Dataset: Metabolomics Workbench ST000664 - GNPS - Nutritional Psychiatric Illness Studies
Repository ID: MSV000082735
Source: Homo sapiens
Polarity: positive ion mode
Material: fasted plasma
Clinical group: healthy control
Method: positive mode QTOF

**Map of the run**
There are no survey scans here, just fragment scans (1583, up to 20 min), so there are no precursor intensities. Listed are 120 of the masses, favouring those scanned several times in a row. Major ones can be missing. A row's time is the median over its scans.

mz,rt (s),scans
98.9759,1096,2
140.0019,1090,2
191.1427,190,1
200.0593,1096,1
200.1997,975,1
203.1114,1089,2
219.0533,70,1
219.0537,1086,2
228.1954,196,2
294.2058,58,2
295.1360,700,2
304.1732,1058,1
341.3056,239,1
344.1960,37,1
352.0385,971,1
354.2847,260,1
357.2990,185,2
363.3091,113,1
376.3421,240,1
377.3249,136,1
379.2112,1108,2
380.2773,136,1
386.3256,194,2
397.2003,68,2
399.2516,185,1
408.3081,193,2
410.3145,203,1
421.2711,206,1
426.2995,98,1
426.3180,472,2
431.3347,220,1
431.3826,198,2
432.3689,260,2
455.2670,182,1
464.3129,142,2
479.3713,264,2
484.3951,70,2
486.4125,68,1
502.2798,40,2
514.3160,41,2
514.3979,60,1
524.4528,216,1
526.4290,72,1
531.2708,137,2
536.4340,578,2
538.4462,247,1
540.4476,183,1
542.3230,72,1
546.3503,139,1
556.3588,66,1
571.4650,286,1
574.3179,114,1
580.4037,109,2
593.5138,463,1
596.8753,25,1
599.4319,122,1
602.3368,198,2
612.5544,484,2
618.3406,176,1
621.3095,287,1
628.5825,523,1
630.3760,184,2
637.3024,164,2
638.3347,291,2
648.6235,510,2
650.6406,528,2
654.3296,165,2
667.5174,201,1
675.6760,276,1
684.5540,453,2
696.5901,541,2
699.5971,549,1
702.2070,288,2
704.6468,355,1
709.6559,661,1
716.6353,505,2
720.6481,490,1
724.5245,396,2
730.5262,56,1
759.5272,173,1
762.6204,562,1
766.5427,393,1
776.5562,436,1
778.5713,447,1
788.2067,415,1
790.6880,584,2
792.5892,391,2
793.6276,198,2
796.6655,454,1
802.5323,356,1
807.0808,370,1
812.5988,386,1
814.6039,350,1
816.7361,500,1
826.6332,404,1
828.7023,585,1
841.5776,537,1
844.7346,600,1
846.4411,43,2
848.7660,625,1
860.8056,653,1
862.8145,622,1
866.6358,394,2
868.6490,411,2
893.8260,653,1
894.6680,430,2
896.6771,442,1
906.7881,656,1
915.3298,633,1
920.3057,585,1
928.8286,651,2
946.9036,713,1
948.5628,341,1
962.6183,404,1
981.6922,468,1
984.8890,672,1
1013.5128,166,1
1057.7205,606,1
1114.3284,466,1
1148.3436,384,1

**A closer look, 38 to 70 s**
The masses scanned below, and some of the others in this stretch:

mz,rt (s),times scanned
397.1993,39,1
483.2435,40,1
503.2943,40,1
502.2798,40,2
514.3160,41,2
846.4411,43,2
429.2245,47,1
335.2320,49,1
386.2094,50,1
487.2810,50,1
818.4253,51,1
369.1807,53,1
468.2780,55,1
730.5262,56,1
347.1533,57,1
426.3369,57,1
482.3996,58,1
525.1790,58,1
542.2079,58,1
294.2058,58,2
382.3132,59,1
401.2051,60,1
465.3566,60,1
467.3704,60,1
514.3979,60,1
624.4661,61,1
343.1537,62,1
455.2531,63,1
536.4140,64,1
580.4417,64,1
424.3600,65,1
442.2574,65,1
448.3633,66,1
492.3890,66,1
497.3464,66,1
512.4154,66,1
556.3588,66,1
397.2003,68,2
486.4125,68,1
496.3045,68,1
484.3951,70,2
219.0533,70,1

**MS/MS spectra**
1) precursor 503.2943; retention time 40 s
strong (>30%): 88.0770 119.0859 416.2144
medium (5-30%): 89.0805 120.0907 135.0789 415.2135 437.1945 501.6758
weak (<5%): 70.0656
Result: By mass alone: 119.0859 C9H11+, 88.0770 C4H10NO+. No confident formula. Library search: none.

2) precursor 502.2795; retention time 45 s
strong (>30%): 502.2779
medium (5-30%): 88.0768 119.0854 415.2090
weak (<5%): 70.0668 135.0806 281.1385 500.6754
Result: By mass alone: 119.0854 C9H11+, 88.0768 C4H10NO+. Formula candidates: C28H40NO7+ 0.30. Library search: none.

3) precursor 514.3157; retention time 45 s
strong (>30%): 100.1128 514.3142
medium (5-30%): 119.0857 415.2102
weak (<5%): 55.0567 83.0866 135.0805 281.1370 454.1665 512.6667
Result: By mass alone: 119.0857 C9H11+, 100.1128 C6H14N+, 83.0866 C6H11+. Formula candidates: C30H44NO6+ 0.48. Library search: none.

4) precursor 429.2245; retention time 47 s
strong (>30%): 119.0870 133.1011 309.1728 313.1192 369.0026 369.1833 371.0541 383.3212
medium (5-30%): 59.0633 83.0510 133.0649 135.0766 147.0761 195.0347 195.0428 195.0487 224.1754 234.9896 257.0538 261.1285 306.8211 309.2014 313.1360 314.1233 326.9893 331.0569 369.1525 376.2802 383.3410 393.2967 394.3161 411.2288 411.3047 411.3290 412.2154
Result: By mass alone: 147.0761 C5H11N2O3+, 133.1011 C10H13+. No confident formula. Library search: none.

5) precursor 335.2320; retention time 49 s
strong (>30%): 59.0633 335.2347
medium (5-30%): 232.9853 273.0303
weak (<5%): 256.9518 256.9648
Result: The ion is C19H31N2O3+. This ion alone may not settle the call.

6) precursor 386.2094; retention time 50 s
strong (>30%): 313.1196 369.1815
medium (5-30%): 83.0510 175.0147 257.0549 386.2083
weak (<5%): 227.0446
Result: Ion formula probably C19H33NO5P+.
Peak formulas, by exact mass: 386.2083: C19H33NO5P+ precursor; 369.1815: C19H30O5P+; 313.1196: C15H22O5P+; 175.0147: C6H8O4P+

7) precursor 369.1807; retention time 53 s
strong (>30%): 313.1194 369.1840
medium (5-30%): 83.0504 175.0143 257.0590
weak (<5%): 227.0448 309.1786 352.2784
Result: Ion formula probably C21H25N2O4+.
Peak formulas, by exact mass: 369.1840: C21H25N2O4+ precursor; 313.1194: C17H17N2O4+; 83.0504: C5H7O+

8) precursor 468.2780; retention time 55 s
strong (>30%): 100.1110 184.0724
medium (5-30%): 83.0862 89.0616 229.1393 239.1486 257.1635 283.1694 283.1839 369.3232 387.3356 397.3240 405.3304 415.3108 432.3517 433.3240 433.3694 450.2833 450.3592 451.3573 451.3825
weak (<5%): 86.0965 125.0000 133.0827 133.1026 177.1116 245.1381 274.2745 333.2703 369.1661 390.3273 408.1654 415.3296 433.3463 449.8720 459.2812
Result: By mass alone: 100.1110 C6H14N+, 83.0862 C6H11+. No confident formula. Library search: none.

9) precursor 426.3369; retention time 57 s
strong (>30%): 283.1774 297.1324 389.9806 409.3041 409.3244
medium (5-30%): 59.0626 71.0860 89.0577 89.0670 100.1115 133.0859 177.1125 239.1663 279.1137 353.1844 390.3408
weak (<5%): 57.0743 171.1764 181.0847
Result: By mass alone: 100.1115 C6H14N+, 71.0860 C5H11+. No confident formula. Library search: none.

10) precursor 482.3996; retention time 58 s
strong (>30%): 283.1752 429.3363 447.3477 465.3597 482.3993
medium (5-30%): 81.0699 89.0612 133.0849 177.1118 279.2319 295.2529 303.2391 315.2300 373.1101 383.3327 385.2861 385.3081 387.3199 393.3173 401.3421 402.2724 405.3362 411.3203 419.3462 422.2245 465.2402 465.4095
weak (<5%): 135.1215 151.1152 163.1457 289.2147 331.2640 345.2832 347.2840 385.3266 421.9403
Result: By mass alone: 81.0699 C6H9+. Formula candidates: C32H52NO2+ 0.37. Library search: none.

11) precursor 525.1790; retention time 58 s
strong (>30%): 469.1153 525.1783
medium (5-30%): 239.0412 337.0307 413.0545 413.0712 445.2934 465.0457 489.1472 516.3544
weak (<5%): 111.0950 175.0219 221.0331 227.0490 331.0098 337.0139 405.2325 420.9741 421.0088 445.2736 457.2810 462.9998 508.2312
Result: Formula candidates: C26H29N4O6S+ 0.17. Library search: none.

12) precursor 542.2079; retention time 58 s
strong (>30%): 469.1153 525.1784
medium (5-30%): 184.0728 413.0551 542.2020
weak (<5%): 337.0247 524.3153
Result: Formula candidates: C34H28N3O4+ 0.10. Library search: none.

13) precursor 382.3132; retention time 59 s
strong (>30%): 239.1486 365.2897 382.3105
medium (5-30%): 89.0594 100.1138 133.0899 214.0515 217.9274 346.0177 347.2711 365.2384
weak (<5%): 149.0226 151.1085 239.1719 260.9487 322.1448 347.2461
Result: Precursor loses NH3 to 365.2897. By mass alone: 89.0594 C4H9O2+. No confident formula. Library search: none.

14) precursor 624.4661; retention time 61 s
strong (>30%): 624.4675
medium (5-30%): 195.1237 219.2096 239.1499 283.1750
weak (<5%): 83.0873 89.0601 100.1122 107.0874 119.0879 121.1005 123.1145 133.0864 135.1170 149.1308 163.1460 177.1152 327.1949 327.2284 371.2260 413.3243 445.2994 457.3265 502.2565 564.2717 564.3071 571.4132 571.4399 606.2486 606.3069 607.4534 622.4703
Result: Ion formula probably C32H66NO10+.
Peak formulas, by exact mass: 624.4675: C32H66NO10+ precursor; 371.2260: C16H35O9+; 327.1949: C21H27O3+; 283.1750: C12H27O7+; 239.1499: C10H23O6+; 219.2096: C16H27+; 195.1237: C8H19O5+; 135.1170: C10H15+; 133.0864: C6H13O3+; 121.1005: C9H13+; 100.1122: C6H14N+; 89.0601: C4H9O2+

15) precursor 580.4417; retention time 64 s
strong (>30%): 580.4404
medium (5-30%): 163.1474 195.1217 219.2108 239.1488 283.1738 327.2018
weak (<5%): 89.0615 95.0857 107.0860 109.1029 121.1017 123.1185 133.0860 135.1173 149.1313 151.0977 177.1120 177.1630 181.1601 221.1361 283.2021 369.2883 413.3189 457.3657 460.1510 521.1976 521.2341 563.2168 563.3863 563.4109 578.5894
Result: By mass alone: 135.1173 C10H15+, 121.1017 C9H13+, 107.0860 C8H11+. No confident formula. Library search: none.

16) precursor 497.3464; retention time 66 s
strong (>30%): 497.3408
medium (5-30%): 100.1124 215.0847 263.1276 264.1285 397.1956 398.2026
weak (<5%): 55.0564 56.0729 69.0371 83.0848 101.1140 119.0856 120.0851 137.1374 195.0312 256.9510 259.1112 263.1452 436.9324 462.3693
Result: By mass alone: 119.0856 C9H11+, 100.1124 C6H14N+, 83.0848 C6H11+. No confident formula. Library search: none.

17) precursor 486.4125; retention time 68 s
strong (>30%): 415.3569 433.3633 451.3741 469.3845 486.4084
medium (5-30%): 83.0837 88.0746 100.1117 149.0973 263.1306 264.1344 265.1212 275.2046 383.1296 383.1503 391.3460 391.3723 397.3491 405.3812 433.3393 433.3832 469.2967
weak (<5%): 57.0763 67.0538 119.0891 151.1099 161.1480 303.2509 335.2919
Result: By mass alone: 149.0973 C10H13O+, 100.1117 C6H14N+, 88.0746 C4H10NO+. No confident formula. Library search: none.

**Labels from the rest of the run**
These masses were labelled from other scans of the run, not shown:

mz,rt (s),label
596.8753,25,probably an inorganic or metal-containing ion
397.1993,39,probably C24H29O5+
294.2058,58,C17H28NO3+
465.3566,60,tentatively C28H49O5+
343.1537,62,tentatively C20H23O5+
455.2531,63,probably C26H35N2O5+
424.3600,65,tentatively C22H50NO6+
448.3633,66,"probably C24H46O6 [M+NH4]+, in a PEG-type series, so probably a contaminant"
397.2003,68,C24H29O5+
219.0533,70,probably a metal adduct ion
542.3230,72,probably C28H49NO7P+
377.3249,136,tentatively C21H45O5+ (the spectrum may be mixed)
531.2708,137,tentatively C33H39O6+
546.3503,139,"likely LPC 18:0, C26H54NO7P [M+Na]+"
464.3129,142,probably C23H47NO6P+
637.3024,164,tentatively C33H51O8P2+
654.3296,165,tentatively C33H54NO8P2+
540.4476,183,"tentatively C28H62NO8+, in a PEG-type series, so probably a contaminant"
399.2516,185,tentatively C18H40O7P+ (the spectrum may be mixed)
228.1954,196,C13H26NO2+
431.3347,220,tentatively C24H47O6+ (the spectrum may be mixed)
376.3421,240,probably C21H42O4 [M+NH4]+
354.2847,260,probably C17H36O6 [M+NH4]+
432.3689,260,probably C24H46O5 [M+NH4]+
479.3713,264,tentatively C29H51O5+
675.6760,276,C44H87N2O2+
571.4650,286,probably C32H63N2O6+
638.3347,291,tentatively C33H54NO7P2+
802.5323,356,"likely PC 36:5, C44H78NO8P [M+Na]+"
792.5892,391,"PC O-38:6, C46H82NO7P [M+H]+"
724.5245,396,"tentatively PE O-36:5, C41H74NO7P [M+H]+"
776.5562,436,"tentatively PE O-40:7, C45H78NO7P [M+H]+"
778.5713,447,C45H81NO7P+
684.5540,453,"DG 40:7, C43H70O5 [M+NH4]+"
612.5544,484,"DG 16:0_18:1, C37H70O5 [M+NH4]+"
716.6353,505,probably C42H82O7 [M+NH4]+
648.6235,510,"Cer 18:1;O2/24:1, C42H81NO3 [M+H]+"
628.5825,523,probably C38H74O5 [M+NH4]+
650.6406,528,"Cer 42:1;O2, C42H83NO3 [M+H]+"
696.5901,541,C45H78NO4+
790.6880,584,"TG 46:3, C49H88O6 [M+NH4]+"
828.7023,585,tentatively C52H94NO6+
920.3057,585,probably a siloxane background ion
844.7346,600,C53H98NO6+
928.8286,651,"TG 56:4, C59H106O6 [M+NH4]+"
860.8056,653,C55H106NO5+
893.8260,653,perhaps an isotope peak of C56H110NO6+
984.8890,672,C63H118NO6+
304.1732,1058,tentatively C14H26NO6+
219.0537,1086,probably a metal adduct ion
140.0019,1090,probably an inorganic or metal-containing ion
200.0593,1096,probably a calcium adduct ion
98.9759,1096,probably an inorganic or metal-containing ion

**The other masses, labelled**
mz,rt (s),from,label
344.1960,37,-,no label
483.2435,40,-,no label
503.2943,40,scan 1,no label
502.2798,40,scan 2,no label
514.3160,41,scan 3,no label
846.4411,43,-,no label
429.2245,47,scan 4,no label
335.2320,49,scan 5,probably C19H31N2O3+
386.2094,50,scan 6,tentatively C19H33NO5P+
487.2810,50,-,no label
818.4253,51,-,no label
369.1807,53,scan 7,tentatively C21H25N2O4+
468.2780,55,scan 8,no label
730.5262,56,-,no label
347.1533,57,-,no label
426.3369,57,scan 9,no label
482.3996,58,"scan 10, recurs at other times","no label (perhaps background, or a peak's tail)"
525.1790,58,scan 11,no label
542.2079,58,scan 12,no label
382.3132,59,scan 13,no label
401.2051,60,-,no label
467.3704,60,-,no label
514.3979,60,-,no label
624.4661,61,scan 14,"tentatively C32H66NO10+, in a PEG-type series, so probably a contaminant"
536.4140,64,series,"probably a PEG-type polymer or detergent, in a series 44.026 Da apart in neutral mass"
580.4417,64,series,"probably a PEG-type polymer or detergent, in a series 44.026 Da apart in neutral mass"
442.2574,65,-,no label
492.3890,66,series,"probably a PEG-type polymer or detergent, in a series 44.026 Da apart in neutral mass"
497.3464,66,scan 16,no label
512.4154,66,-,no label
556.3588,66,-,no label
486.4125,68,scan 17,no label
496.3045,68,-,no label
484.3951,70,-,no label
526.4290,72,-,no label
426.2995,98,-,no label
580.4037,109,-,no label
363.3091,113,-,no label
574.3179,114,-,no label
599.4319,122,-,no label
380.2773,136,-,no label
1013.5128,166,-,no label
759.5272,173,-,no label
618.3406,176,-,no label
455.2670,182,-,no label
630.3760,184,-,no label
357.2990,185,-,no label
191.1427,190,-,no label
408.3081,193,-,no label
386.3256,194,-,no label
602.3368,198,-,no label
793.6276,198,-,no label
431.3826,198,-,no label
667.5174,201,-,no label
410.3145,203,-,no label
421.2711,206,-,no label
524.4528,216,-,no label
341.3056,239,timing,probably [M+H-H2O]+ of the molecule that gives 376.3421 (C21H42O4)
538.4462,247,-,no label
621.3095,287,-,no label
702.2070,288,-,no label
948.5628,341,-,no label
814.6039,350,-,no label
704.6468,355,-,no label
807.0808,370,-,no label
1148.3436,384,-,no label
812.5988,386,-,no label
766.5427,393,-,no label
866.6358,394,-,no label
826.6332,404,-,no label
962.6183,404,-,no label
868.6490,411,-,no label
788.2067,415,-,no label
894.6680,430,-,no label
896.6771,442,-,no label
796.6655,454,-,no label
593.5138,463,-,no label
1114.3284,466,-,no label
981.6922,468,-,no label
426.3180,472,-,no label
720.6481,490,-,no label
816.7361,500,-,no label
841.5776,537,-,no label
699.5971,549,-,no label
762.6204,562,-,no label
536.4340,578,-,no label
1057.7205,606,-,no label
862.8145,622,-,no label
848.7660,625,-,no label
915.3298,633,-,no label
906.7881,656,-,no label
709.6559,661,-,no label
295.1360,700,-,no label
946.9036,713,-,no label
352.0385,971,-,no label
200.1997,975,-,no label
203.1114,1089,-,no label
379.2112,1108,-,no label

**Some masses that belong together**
- At 240 s, 2 masses probably come from one molecule, C21H42O4: 376.3421 [M+NH4]+ and 341.3056 [M+H-H2O]+.